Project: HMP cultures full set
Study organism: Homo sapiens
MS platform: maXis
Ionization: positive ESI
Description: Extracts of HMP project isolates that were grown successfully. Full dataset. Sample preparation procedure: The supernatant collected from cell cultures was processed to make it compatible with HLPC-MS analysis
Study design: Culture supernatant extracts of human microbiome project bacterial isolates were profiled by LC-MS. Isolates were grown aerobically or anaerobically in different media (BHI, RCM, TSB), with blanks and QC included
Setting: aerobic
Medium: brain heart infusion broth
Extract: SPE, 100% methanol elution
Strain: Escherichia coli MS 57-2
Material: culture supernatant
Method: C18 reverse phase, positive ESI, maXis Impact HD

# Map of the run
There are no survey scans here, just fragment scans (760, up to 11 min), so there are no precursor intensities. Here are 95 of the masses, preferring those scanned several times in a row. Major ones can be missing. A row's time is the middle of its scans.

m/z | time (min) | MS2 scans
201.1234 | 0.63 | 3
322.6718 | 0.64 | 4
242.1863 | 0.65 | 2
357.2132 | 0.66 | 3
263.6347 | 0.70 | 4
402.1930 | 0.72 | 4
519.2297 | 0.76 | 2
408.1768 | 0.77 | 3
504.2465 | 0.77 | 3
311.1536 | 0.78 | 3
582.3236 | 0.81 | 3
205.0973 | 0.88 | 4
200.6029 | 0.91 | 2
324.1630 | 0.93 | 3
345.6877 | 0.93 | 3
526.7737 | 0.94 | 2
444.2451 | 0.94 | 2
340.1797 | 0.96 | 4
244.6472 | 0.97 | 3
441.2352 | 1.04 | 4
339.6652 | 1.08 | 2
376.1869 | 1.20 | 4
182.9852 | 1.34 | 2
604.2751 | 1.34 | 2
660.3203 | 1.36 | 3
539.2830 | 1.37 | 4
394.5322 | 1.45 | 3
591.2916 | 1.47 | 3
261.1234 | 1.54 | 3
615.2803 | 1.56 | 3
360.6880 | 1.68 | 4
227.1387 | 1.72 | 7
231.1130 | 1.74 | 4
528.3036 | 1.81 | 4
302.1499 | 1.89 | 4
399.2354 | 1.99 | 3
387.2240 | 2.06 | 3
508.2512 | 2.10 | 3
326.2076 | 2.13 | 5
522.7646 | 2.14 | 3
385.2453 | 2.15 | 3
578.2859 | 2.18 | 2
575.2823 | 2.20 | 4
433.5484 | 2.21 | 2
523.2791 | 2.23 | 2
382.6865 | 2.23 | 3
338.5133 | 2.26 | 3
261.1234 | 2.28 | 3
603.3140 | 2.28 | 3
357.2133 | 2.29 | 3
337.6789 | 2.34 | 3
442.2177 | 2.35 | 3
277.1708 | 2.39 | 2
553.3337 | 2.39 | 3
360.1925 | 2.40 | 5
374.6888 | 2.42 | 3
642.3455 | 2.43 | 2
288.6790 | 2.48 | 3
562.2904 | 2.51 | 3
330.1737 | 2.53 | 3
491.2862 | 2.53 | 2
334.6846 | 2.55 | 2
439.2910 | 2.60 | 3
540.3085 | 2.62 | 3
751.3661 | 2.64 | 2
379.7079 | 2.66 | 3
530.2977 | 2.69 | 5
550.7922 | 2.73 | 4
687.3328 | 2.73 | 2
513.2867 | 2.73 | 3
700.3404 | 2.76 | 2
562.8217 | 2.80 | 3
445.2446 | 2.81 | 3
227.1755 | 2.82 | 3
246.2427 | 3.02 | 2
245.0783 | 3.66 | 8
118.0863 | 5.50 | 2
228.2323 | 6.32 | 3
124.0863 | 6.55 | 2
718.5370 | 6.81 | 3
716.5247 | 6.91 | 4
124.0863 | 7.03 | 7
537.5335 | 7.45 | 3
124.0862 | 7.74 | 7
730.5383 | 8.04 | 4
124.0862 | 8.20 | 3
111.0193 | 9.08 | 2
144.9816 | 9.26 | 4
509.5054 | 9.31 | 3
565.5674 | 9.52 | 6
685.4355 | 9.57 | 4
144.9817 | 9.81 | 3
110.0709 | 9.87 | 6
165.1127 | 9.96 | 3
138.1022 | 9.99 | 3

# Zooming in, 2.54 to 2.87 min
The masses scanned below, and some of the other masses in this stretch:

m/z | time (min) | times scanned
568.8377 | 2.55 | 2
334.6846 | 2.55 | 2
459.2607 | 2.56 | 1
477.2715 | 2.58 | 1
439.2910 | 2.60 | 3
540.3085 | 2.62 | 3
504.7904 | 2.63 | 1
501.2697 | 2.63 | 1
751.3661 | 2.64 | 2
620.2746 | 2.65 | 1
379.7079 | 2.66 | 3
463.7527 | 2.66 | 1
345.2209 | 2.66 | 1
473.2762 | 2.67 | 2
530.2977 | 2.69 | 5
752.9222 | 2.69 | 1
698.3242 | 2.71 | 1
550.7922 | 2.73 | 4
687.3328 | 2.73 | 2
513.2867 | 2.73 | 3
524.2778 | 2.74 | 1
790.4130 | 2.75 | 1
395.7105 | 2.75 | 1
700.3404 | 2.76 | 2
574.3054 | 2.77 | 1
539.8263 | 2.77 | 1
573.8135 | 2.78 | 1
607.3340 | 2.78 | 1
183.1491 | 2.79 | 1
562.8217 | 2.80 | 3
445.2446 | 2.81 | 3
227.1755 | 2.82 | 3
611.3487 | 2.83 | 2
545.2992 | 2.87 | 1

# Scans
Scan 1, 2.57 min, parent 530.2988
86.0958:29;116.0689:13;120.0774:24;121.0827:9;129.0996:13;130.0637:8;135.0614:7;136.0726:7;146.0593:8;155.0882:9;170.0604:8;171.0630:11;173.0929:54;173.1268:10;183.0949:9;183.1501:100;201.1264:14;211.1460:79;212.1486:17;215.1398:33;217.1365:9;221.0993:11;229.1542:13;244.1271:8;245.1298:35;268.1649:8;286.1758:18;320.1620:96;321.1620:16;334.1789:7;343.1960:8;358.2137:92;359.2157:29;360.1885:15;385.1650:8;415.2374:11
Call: C27H40N5O6+; most likely C27H39N5O6 as [M+H]+. No structure assigned. Class: Polypeptides.
Annotated peaks: 415.2374 C25H29N5O+•; 385.1650 C22H25O6+; 343.1960 C15H27N4O5+; 334.1789 C22H24NO2+; 286.1758 C13H24N3O4+; 268.1649 C13H22N3O3+; 244.1271 C10H18N3O4+; 229.1542 C11H21N2O3+; 215.1398 C10H19N2O3+; 211.1460 C16H19+; 201.1264 C14H17O+; 183.1501 C10H19N2O+; 173.0929 C7H13N2O3+; 171.0630 C6H9N3O3+•; 170.0604 C11H8NO+; 146.0593 C9H8NO+; 130.0637 C9H8N+; 86.0958 C5H12N+

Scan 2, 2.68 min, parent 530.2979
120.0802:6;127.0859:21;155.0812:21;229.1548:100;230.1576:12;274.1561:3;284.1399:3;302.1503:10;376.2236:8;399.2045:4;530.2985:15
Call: C27H40N5O6+; most likely C27H39N5O6 as [M+H]+. No structure assigned. Class: Polypeptides.
Annotated peaks: 530.2985 precursor; 229.1548 C11H21N2O3+; 155.0812 C7H11N2O2+; 127.0859 C6H11N2O+; 120.0802 C8H10N+
Ranked candidates for C27H39N5O6 [M+H]+: CCC(C)C(NC(=O)C1CCCN1C(=O)C(Cc1ccccc1)NC(=O)C1CCCN1C(=O)CN)C(=O)O 49%; CC(C)CC(NC(=O)C1CCCN1C(=O)C(Cc1ccccc1)NC(=O)C1CCCN1C(=O)CN)C(=O)O 21%; other 30%

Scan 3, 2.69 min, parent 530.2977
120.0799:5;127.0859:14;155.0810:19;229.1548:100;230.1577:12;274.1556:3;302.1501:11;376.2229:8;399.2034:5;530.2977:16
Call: C27H40N5O6+; most likely C27H39N5O6 as [M+H]+. No structure assigned. Class: Polypeptides.
Annotated peaks: 530.2977 precursor; 376.2229 C20H30N3O4+; 302.1501 C16H20N3O3+; 229.1548 C11H21N2O3+; 155.0810 C7H11N2O2+; 127.0859 C6H11N2O+; 120.0799 C8H10N+
Ranked candidates for C27H39N5O6 [M+H]+: CCC(C)C(NC(=O)C1CCCN1C(=O)C(Cc1ccccc1)NC(=O)C1CCCN1C(=O)CN)C(=O)O 49%; CC(C)CC(NC(=O)C1CCCN1C(=O)C(Cc1ccccc1)NC(=O)C1CCCN1C(=O)CN)C(=O)O 21%; other 30%

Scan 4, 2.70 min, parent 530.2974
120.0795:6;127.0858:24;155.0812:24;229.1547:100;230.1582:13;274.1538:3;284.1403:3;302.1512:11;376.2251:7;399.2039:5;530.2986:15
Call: C27H40N5O6+; most likely C27H39N5O6 as [M+H]+. No structure assigned. Class: Polypeptides.
Annotated peaks: 530.2986 precursor; 376.2251 C25H30NO2+; 229.1547 C11H21N2O3+; 155.0812 C7H11N2O2+; 127.0858 C6H11N2O+; 120.0795 C8H10N+
Ranked candidates for C27H39N5O6 [M+H]+: CCC(C)C(NC(=O)C1CCCN1C(=O)C(Cc1ccccc1)NC(=O)C1CCCN1C(=O)CN)C(=O)O 49%; CC(C)CC(NC(=O)C1CCCN1C(=O)C(Cc1ccccc1)NC(=O)C1CCCN1C(=O)CN)C(=O)O 21%; other 30%

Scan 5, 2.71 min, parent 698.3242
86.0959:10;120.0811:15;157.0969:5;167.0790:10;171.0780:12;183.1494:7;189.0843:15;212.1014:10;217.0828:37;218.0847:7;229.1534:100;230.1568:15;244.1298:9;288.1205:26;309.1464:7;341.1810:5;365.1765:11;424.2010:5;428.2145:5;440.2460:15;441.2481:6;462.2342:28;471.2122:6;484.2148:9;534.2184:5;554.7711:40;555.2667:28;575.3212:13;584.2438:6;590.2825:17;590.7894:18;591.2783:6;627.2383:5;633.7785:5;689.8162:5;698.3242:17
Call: By mass alone: 120.0811 C8H10N+, 86.0959 C5H12N+.

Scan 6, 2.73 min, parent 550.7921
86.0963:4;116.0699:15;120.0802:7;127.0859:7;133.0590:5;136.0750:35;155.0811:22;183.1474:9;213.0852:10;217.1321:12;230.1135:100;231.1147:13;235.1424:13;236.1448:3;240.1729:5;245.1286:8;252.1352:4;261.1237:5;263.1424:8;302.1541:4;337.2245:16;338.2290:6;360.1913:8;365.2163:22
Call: By mass alone: 120.0802 C8H10N+, 116.0699 C5H10NO2+.

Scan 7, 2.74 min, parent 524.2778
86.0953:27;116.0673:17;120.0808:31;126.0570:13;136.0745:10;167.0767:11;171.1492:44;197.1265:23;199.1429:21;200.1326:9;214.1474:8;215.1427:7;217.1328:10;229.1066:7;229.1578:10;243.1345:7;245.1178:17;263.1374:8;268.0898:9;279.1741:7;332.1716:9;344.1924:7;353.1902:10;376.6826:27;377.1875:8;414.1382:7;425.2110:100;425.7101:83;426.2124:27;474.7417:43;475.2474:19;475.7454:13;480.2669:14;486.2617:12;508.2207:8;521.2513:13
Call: By mass alone: 120.0808 C8H10N+, 86.0953 C5H12N+. Often a marker: 120.0808 (phenylalanine immonium), 86.0953 (leucine or isoleucine immonium); isomers are possible.

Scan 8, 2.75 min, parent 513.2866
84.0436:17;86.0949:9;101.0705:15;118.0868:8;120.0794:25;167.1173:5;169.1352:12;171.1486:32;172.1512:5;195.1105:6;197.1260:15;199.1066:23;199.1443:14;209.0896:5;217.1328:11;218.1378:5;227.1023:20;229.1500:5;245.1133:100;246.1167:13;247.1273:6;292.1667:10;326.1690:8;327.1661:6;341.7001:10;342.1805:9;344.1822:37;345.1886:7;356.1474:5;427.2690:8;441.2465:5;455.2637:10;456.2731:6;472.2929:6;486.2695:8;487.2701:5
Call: By mass alone: 118.0868 C5H12NO2+, 101.0705 C4H9N2O+.

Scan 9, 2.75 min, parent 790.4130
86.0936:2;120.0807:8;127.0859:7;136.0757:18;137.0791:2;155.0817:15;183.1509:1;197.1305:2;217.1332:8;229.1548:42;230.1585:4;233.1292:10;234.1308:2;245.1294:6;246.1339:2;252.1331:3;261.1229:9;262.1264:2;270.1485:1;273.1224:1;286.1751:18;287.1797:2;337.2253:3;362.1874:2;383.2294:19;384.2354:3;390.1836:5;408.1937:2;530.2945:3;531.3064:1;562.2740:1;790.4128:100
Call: Likely CCC(C)C(NC(=O)C1CCCN1C(=O)CNC(=O)C1CCCN1C(=O)C(Cc1ccccc1)NC(=O)C1CCCN1C(=O)C(N)Cc1ccc(O)cc1)C(=O)O or a close isomer (C41H55N7O9, [M+H]+).
Annotated peaks: 790.4128 precursor; 337.2253 C22H29N2O+; 261.1229 C14H17N2O3+; 252.1331 C12H18N3O3+; 245.1294 C14H17N2O2+; 233.1292 C13H17N2O2+; 229.1548 C11H21N2O3+; 217.1332 C13H17N2O+; 197.1305 C15H17+; 155.0817 C7H11N2O2+; 136.0757 C8H10NO+; 127.0859 C6H11N2O+; 120.0807 C8H10N+

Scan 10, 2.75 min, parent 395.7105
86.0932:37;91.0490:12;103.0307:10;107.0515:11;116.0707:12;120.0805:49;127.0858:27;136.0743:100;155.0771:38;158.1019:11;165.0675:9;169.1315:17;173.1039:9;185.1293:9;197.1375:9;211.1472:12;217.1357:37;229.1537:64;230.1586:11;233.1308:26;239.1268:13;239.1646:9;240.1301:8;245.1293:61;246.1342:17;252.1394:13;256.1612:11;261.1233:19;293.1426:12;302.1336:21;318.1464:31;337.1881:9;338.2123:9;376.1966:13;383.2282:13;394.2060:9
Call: By mass alone: 120.0805 C8H10N+, 116.0707 C5H10NO2+. Often a marker: 120.0805 (phenylalanine immonium); isomers are possible.

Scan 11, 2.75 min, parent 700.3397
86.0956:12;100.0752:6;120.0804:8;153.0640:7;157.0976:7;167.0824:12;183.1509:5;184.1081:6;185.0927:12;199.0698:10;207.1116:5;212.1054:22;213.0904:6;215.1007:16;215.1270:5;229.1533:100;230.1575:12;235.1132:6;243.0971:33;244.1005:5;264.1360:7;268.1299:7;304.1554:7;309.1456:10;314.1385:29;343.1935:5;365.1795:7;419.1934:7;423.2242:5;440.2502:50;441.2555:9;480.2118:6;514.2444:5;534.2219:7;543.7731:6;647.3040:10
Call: By mass alone: 120.0804 C8H10N+, 86.0956 C5H12N+.

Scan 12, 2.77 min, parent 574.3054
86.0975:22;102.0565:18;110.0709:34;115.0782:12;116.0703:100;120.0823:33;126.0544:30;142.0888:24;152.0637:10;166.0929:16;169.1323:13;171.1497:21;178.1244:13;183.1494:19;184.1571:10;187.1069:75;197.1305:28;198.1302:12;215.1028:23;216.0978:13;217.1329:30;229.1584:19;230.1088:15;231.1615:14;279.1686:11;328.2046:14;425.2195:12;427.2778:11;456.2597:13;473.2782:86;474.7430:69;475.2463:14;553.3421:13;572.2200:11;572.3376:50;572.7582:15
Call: By mass alone: 171.1497 C9H19N2O+, 116.0703 C5H10NO2+.

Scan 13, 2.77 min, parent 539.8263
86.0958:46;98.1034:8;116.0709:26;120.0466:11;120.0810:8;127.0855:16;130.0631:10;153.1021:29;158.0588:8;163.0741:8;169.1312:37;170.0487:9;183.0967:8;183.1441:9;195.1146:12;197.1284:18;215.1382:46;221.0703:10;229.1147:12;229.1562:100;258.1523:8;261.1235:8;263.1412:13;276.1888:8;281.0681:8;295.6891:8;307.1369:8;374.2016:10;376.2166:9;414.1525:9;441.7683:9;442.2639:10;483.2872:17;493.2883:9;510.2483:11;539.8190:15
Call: By mass alone: 120.0810 C8H10N+, 116.0709 C5H10NO2+, 86.0958 C5H12N+. Often a marker: 86.0958 (leucine or isoleucine immonium); isomers are possible.

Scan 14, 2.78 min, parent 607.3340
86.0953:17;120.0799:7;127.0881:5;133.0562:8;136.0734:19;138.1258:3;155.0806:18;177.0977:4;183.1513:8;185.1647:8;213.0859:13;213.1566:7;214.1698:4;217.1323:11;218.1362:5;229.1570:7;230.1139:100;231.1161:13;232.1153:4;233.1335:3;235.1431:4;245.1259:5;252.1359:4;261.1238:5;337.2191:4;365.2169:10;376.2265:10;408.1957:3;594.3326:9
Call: By mass alone: 120.0799 C8H10N+, 86.0953 C5H12N+. Often a marker: 86.0953 (leucine or isoleucine immonium); isomers are possible.

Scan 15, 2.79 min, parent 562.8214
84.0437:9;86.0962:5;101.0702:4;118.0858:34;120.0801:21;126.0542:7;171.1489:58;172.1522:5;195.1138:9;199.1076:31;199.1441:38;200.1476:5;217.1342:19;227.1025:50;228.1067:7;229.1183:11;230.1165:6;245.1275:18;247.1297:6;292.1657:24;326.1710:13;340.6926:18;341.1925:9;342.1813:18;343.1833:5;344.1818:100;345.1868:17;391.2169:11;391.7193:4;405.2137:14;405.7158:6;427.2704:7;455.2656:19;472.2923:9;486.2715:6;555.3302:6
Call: By mass alone: 120.0801 C8H10N+, 118.0858 C5H12NO2+, 86.0962 C5H12N+, 84.0437 C4H6NO+. Often a marker: 120.0801 (phenylalanine immonium); isomers are possible.

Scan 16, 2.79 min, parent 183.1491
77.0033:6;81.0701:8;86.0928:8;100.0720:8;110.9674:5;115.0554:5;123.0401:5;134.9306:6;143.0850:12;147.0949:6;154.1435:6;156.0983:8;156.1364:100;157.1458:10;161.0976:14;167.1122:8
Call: Composition C10H19N2O+; not identified further. This scan alone may not settle the call. Some main peaks are unassigned, so the spectrum may be mixed.

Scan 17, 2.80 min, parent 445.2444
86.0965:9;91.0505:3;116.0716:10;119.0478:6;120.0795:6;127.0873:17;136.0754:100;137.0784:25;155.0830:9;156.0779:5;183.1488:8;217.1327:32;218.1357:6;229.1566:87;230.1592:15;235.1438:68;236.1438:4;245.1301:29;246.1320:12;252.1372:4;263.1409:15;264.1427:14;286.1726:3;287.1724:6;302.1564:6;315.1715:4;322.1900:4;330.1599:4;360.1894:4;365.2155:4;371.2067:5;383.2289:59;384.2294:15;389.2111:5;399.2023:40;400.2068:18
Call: Neutral losses: C2H6O to 399.2023. By mass alone: 127.0873 C6H11N2O+, 86.0965 C5H12N+.

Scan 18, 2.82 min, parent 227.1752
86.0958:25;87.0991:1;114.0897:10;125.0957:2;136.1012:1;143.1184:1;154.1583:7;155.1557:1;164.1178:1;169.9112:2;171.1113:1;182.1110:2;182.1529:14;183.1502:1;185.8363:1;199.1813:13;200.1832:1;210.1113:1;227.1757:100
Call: C12H23N2O2+; most likely C12H22N2O2 as [M+H]+. No structure assigned. Class: Carboxylic acids and derivatives.
Annotated peaks: 227.1757 precursor; 199.1813 C11H23N2O+ (loss of CO); 182.1529 C11H20NO+ (loss of CH3NO); 154.1583 C10H20N+ (loss of C2H3NO2); 125.0957 C8H13O+; 114.0897 C6H12NO+; 86.0958 C5H12N+
Ranked candidates for C12H22N2O2 [M+H]+: Cyclo(L-leucyl-leucyl), CC(C)CC1NC(=O)C(CC(C)C)NC1=O 51%; Cyclo-(Leu-Ile), CCC(C)C1N=C(O)C(CC(C)C)N=C1O 4%; other 45%

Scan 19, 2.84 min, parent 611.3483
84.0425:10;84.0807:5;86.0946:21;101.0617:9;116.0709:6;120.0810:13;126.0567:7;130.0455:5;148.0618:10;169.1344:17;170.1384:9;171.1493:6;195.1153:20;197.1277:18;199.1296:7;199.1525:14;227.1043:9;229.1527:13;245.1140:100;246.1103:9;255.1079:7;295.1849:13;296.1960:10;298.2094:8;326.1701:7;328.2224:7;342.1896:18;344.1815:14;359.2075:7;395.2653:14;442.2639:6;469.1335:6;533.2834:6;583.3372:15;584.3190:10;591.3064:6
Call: By mass alone: 169.1344 C9H17N2O+, 120.0810 C8H10N+, 116.0709 C5H10NO2+, 84.0807 C5H10N+.

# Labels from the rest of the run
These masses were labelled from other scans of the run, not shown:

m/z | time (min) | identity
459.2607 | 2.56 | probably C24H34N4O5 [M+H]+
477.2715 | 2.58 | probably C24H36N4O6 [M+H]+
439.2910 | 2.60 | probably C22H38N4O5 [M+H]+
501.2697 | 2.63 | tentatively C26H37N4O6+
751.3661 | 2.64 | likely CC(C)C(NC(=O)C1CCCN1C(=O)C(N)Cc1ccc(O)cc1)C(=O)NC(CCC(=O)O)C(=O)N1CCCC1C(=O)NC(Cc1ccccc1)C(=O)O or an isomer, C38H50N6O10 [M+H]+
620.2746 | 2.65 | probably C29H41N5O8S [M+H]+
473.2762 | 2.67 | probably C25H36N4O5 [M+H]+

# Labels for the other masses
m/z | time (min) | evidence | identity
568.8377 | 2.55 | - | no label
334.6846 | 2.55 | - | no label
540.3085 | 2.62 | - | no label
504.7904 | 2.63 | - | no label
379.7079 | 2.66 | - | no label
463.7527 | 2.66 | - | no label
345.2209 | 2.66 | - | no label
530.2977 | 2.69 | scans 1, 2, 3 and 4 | probably C27H39N5O6 [M+H]+
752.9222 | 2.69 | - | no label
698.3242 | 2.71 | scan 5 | no label
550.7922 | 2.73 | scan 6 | no label
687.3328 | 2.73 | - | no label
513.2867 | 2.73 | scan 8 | no label
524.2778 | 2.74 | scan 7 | no label
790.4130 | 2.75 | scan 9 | likely CCC(C)C(NC(=O)C1CCCN1C(=O)CNC(=O)C1CCCN1C(=O)C(Cc1ccccc1)NC(=O)C1CCCN1C(=O)C(N)Cc1ccc(O)cc1)C(=O)O or an isomer, C41H55N7O9 [M+H]+
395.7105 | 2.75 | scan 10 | no label
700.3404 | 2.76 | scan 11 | no label
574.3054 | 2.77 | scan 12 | no label
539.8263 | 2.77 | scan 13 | no label
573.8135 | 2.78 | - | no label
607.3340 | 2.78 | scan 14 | no label
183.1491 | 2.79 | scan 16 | probably C10H19N2O+ (the spectrum may be mixed)
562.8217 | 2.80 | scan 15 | no label
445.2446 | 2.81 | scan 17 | no label
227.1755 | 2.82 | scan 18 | probably C12H22N2O2 [M+H]+
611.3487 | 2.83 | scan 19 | no label
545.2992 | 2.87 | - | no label